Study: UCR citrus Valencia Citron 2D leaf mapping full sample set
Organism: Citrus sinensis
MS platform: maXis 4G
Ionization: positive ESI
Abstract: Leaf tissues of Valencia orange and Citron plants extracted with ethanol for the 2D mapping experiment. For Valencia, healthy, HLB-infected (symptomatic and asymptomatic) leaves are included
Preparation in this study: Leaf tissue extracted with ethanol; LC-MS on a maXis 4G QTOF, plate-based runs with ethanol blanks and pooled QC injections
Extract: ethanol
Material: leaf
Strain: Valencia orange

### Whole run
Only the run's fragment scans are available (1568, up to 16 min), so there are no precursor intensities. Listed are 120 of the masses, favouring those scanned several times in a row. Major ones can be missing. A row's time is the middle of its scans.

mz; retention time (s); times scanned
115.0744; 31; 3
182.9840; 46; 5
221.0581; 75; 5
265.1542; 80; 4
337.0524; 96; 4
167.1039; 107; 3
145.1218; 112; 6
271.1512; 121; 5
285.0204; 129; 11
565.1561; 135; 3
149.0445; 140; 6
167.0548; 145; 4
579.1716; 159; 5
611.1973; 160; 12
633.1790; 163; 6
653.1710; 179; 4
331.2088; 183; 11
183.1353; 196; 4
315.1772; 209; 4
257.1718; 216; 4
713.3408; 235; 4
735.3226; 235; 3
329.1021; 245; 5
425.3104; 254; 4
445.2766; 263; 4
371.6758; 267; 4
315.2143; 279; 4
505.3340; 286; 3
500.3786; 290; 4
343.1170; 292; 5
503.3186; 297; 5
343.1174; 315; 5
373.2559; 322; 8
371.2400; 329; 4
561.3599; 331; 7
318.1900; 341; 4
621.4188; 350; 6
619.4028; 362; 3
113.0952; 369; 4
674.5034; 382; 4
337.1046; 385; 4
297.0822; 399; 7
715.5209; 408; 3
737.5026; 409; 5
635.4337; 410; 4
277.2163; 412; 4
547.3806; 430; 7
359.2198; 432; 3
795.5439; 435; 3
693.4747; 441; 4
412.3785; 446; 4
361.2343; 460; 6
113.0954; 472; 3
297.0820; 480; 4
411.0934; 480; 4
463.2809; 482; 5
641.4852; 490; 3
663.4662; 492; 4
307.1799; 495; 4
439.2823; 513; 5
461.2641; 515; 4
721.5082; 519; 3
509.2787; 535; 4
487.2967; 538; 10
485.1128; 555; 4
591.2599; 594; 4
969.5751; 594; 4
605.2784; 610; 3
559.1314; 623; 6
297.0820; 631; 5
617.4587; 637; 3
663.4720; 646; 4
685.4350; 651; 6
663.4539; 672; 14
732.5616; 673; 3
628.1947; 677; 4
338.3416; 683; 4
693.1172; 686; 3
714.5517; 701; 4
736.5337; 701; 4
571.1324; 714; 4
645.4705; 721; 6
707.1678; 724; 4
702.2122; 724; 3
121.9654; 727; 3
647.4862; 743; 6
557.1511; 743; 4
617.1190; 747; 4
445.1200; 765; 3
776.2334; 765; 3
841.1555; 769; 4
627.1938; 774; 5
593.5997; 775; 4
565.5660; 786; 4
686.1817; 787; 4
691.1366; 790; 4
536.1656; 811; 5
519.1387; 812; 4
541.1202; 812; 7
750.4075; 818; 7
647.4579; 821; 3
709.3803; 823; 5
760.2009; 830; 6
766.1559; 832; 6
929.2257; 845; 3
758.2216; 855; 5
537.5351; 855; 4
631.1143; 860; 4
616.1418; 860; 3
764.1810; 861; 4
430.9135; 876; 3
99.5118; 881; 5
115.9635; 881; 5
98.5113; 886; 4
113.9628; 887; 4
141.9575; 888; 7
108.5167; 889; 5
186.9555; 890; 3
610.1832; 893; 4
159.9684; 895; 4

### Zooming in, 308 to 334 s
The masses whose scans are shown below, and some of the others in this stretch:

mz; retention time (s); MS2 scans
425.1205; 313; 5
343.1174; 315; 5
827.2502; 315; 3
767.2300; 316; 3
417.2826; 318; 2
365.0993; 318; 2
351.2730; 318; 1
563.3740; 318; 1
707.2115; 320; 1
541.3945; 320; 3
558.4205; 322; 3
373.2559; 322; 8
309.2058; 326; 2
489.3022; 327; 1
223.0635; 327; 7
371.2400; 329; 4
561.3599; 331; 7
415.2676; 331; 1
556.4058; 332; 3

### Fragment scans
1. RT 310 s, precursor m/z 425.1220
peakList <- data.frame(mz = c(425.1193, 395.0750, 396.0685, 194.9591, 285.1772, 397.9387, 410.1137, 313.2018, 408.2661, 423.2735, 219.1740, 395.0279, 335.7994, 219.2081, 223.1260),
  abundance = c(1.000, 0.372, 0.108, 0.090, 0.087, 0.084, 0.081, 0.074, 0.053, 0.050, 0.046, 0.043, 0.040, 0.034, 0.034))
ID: The ion is C21H22NaO8+. A better scan would help confirm this.

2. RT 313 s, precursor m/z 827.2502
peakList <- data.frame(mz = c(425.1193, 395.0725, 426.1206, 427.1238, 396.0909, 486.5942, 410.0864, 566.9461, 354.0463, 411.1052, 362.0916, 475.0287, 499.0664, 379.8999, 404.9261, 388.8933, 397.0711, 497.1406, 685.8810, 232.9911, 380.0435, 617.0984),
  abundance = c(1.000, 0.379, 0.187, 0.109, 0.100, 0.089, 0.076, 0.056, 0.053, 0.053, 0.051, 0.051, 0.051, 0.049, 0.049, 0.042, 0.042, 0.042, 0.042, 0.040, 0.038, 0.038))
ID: [2M+Na]+ of C21H22O8; a weak lead is Nobiletin, COc1ccc(-c2cc(=O)c3c(OC)c(OC)c(OC)c(OC)c3o2)cc1OC or something close to it. This ion alone may not settle the call.

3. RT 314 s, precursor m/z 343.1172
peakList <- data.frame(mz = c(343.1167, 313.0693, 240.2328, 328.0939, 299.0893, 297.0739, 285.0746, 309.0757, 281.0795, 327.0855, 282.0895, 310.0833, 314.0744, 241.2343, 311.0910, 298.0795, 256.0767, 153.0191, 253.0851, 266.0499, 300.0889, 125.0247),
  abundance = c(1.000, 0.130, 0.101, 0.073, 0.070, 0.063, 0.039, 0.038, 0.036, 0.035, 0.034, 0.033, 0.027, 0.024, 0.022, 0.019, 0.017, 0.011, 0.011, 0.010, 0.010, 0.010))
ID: C19H19O6+; most likely C19H18O6 as [M+H]+. No structure assigned. Likely class: Flavonoids.
Fragment ions:
  343.1167 = C19H19O6+ precursor
  327.0855 = C18H15O6+ (CH4 lost)
  313.0693 = C17H13O6+ (C2H6 lost)
  311.0910 = C18H15O5+ (CH4O lost)
  309.0757 = C18H13O5+
  299.0893 = C17H15O5+ (C2H4O lost)
  297.0739 = C17H13O5+ (C2H6O lost)
  285.0746 = C16H13O5+ (C3H6O lost)
  281.0795 = C17H13O4+ (C2H6O2 lost)
  253.0851 = C16H13O3+ (C3H6O3 lost)
  153.0191 = C7H5O4+ (C12H14O2 lost)
Possible structures for C19H18O6 [M+H]+ (probability):
  zapotin, COc1cccc(OC)c1-c1cc(=O)c2c(OC)c(OC)ccc2o1: 0.06
  Scutellarein tetramethyl ether, COc1ccc(-c2cc(=O)c3c(OC)c(OC)c(OC)cc3o2)cc1: 0.05
  7-hydroxy-5-methyl-2-(3,4,5-trimethoxyphenyl)chromen-4-one, COc1cc(-c2cc(=O)c3c(C)cc(O)cc3o2)cc(OC)c1OC: 0.04
  7,3',4',5'-tetramethoxyflavone, COc1ccc2c(=O)cc(-c3cc(OC)c(OC)c(OC)c3)oc2c1: 0.03
  not listed: 0.82

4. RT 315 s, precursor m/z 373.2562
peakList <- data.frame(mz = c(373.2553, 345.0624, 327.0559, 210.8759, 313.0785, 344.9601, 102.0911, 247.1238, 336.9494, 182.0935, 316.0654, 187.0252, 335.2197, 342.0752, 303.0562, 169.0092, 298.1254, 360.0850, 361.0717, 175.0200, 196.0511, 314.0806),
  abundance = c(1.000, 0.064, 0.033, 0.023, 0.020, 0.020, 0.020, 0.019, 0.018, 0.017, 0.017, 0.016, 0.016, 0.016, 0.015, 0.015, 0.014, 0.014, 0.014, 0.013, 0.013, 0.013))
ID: Best ion formula, uncertain: C18H38NaO6+. This ion alone may not settle the call.

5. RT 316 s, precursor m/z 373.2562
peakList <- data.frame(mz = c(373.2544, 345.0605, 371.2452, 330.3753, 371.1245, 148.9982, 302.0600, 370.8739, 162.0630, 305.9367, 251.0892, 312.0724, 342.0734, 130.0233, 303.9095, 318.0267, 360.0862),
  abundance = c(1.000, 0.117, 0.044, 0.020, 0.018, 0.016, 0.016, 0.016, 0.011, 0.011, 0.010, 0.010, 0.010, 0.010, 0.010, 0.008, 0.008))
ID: Best ion formula, uncertain: C18H38NaO6+. This ion alone may not settle the call.

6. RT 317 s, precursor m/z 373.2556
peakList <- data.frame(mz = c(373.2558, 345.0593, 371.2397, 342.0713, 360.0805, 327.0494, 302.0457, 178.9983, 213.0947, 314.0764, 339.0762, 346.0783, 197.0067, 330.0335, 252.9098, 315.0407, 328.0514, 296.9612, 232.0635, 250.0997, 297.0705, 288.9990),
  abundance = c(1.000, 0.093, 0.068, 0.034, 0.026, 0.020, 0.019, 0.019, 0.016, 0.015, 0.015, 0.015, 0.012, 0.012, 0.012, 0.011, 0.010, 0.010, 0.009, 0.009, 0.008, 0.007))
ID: Best ion formula, uncertain: C18H38NaO6+. This ion alone may not settle the call.

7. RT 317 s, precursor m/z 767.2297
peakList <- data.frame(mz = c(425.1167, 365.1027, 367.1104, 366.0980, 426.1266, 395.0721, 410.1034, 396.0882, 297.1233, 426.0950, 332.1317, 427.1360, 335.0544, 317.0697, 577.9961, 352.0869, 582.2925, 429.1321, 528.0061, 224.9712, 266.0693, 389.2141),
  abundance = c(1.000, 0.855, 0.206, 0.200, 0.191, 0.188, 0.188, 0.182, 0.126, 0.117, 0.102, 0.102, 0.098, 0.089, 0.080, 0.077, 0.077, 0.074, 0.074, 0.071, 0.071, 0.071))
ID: Best ion formula, uncertain: C40H40NaO14+.
Fragment ions:
  317.0697 = C9H17O12+
  297.1233 = C20H18NaO+

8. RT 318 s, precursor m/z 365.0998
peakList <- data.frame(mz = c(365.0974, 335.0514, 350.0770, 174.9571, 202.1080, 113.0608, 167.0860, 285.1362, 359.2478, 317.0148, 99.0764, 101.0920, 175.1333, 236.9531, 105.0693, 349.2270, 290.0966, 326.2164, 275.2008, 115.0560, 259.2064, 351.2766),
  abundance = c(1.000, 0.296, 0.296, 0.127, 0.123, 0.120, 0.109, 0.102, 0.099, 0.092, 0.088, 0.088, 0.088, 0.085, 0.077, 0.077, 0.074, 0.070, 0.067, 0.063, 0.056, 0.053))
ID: Elutes with scan 3, and the two masses fit one molecule, C19H18O6, as [M+H]+ there and [M+Na]+ here. That would make the ion C19H18NaO6+.

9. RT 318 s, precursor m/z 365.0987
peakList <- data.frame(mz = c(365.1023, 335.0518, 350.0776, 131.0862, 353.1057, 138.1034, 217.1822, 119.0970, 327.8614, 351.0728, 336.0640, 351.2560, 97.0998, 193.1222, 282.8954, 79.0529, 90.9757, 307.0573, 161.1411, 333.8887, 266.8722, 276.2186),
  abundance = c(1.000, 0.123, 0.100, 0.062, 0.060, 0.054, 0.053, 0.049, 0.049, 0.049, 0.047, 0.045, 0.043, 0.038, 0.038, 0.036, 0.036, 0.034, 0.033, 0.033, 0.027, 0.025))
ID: Comes out with scan 3, and the two masses fit one molecule, C19H18O6, as [M+H]+ there and [M+Na]+ here. Without that clue: Candidate ion formulas, none certain: C14H22O9P+ 0.18.

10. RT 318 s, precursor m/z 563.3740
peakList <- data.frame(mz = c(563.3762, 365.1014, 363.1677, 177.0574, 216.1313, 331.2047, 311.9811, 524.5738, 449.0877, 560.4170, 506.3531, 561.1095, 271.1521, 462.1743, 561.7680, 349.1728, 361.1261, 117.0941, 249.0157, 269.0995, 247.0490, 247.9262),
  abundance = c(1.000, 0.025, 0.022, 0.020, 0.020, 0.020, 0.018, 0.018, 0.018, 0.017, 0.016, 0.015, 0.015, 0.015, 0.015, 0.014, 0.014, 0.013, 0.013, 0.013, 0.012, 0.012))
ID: The ion is C27H56NaO10+. This ion alone may not settle the call.

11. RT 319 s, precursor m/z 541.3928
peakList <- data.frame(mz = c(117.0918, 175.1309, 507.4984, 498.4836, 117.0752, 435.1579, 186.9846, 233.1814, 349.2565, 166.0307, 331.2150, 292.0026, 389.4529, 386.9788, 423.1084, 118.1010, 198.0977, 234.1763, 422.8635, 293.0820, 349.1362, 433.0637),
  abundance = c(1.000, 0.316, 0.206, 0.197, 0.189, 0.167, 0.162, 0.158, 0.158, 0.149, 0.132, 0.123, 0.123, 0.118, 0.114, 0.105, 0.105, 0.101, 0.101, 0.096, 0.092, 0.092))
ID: Best ion formula, uncertain: C27H57O10+.

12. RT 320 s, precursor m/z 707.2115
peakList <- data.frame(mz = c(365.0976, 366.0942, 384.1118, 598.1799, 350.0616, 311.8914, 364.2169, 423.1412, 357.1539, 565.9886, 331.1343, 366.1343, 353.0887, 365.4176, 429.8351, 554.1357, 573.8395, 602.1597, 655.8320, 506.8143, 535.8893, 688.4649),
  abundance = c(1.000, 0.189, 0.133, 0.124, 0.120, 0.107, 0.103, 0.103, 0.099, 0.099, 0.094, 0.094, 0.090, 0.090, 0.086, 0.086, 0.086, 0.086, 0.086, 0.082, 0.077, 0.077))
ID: Appears at about the same time as scan 3, and the two masses fit one molecule, C19H18O6, as [M+H]+ there and [2M+Na]+ here. [2M+Na]+ of C19H18O6: Scutellarein tetramethyl ether, COc1ccc(-c2cc(=O)c3c(OC)c(OC)c(OC)cc3o2)cc1, or an isomer much like it. Likely class: Flavonoids. This ion alone may not settle the call.
Fragment ions:
  353.0887 = C16H17O9+

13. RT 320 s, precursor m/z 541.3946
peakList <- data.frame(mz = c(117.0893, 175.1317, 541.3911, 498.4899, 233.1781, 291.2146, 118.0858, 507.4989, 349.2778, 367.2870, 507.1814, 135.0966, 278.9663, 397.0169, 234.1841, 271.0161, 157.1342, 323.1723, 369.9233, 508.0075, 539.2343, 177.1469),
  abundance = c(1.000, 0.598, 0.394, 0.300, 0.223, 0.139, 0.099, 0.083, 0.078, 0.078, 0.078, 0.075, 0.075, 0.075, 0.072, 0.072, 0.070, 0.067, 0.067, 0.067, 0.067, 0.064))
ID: [M+H]+ of C27H56O10, probably PPG (9), CC(O)COC(C)COC(C)COC(C)COC(C)COC(C)COC(C)COC(C)COC(C)CO. Likely class: Organooxygen compounds.
Fragment ions:
  541.3911 = C27H57O10+ precursor
  291.2146 = C15H31O5+
  177.1469 = C9H21O3+
  175.1317 = C9H19O3+
  117.0893 = C6H13O2+
Possible structures for C27H56O10 [M+H]+ (probability):
  PPG (9), CC(O)COC(C)COC(C)COC(C)COC(C)COC(C)COC(C)COC(C)COC(C)CO: 0.83
  not listed: 0.17

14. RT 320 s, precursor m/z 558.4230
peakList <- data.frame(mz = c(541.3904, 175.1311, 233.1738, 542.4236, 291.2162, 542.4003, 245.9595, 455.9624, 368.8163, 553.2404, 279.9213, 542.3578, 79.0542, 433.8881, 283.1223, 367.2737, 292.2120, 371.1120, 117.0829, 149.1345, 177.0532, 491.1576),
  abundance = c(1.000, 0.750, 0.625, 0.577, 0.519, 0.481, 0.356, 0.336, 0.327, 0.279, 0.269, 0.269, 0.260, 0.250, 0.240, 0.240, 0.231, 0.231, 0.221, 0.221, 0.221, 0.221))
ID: Elutes with scan 13, and the two masses fit one molecule, C27H56O10, as [M+H]+ there and [M+NH4]+ here. So this ion is probably C27H60NO10+.

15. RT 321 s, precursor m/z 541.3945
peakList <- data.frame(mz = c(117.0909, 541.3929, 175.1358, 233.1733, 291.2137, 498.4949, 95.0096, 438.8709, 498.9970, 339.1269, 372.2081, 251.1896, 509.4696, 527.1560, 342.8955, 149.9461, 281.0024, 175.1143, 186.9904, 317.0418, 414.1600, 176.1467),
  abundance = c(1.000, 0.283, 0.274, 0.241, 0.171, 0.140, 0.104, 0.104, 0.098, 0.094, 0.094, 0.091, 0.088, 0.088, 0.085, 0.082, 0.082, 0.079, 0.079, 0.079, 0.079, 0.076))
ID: [M+H]+ of C27H56O10, probably PPG (9), CC(O)COC(C)COC(C)COC(C)COC(C)COC(C)COC(C)COC(C)COC(C)CO.
Fragment ions:
  541.3929 = C27H57O10+ precursor
  291.2137 = C15H31O5+
  233.1733 = C12H25O4+
  117.0909 = C6H13O2+
Possible structures for C27H56O10 [M+H]+ (probability):
  PPG (9), CC(O)COC(C)COC(C)COC(C)COC(C)COC(C)COC(C)COC(C)COC(C)CO: 0.83
  not listed: 0.17

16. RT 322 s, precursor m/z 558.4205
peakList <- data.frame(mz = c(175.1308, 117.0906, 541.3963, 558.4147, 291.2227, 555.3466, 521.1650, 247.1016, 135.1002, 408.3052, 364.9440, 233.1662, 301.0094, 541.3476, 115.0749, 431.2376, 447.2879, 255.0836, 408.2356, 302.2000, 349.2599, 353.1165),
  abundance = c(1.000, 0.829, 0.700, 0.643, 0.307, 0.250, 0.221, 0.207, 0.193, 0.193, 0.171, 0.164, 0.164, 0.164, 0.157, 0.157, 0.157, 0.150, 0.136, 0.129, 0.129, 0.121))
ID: Elutes with scan 13, and together they fit one molecule, C27H56O10, as [M+H]+ there and [M+NH4]+ here. That would make the ion C27H60NO10+.
Fragment ions:
  558.4147 = C27H60NO10+ precursor
  541.3963 = C27H57O10+ (NH3 lost)
  175.1308 = C9H19O3+
  135.1002 = C6H15O3+
  117.0906 = C6H13O2+
  115.0749 = C6H11O2+

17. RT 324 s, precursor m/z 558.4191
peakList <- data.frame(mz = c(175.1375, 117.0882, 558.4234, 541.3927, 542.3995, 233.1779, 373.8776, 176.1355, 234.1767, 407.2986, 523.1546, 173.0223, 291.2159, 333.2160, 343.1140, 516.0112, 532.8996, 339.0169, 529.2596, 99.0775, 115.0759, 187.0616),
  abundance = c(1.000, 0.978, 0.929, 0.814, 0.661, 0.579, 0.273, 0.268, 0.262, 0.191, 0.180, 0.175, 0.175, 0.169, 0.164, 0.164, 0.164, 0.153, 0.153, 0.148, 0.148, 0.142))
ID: Comes out with scan 13, and the two masses fit one molecule, C27H56O10, as [M+H]+ there and [M+NH4]+ here. That would make the ion C27H60NO10+.

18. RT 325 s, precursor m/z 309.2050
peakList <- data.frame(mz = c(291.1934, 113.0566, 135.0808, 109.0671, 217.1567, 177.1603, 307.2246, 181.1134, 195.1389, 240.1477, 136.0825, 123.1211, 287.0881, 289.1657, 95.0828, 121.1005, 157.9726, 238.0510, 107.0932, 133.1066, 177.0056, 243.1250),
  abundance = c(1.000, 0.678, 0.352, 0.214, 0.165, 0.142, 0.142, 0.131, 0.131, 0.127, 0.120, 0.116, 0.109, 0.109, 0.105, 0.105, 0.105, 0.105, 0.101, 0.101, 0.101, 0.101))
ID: Best ion formula, uncertain: C18H29O4+. Some main peaks are unassigned, so the spectrum may be mixed.

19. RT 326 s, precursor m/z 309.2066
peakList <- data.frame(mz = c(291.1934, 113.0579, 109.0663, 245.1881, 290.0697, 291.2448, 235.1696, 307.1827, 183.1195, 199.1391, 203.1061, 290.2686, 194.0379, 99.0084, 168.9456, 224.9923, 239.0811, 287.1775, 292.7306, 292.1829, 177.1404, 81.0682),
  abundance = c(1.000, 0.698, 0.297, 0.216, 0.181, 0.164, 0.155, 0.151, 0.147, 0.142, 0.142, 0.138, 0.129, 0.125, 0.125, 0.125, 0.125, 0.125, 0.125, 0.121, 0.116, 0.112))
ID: Best ion formula, uncertain: C18H29O4+. Some main peaks are unassigned, so the spectrum may be mixed.

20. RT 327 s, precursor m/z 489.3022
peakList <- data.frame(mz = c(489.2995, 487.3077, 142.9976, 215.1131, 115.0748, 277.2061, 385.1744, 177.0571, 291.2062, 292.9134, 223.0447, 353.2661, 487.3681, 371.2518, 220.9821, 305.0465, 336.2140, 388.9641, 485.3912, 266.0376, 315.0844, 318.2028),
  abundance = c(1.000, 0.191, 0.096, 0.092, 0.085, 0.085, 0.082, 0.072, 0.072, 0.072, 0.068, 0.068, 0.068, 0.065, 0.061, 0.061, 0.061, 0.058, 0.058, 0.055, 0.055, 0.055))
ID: Best ion formula, uncertain: C23H46NaO9+. This ion alone may not settle the call.

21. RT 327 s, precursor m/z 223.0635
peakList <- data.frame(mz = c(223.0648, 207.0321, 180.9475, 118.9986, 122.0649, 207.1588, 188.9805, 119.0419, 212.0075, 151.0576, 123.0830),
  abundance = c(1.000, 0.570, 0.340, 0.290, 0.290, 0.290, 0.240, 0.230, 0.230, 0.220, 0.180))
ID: Likely metal adduct ion. A better scan would help confirm this.

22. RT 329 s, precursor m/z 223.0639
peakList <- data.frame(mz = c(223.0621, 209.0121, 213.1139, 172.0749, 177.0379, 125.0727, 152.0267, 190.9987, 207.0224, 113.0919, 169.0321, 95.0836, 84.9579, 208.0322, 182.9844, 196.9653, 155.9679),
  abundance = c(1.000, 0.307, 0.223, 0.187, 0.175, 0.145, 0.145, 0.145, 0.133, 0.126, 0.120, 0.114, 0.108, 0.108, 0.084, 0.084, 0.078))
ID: Likely metal adduct ion. A better scan would help confirm this.

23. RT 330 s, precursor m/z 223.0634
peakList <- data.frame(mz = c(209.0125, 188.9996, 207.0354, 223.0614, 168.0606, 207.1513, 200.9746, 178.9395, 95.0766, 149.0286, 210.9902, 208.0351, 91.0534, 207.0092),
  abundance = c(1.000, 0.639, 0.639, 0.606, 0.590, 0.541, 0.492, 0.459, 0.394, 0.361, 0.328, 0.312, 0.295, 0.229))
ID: Likely metal adduct ion. A better scan would help confirm this.

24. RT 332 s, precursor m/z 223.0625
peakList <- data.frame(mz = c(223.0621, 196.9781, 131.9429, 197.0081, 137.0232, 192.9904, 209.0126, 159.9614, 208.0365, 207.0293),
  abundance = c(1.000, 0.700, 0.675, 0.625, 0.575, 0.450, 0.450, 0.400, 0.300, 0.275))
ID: Likely metal adduct ion. A better scan would help confirm this.

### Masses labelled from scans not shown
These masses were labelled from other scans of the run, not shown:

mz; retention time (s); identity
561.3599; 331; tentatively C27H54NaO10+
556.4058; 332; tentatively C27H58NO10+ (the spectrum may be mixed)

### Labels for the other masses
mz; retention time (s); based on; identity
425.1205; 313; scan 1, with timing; probably [M+Na]+ of the molecule that gives 827.2502 (tentatively Nobiletin or an isomer)
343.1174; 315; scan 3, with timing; probably [M+H]+ of the molecule that gives 707.2115 (likely Scutellarein tetramethyl ether or an isomer)
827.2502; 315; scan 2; tentatively Nobiletin or an isomer, C21H22O8 [2M+Na]+
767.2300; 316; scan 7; tentatively C40H40NaO14+
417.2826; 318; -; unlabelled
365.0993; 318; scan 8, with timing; probably [M+Na]+ of the molecule that gives 707.2115 (likely Scutellarein tetramethyl ether or an isomer)
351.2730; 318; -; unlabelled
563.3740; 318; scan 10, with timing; probably [M+Na]+ of the molecule that gives 541.3945 (likely PPG (9)), usually a lab contaminant
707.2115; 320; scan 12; likely Scutellarein tetramethyl ether or an isomer, C19H18O6 [2M+Na]+
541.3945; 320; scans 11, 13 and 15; likely PPG (9), C27H56O10 [M+H]+, usually a lab contaminant
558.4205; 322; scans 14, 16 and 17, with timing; probably [M+NH4]+ of the molecule that gives 541.3945 (likely PPG (9)), usually a lab contaminant
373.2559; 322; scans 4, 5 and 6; tentatively C18H38NaO6+
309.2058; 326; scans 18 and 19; tentatively C18H29O4+ (the spectrum may be mixed)
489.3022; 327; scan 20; tentatively C23H46NaO9+
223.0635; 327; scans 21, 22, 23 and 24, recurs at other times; probably a metal adduct ion (perhaps background, or a peak's tail)
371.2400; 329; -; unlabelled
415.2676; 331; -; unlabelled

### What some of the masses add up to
- At 315 s, 2 masses probably come from one molecule, tentatively Nobiletin or an isomer (C21H22O8): 827.2502 [2M+Na]+ and 425.1205 [M+Na]+.
- At 320 s, 3 masses probably come from one molecule, likely Scutellarein tetramethyl ether or an isomer (C19H18O6): 707.2115 [2M+Na]+, 343.1174 [M+H]+ and 365.0993 [M+Na]+.
- At 320 s, 3 masses probably come from one molecule, likely PPG (9) (C27H56O10), usually a lab contaminant: 541.3945 [M+H]+, 563.3740 [M+Na]+ and 558.4205 [M+NH4]+.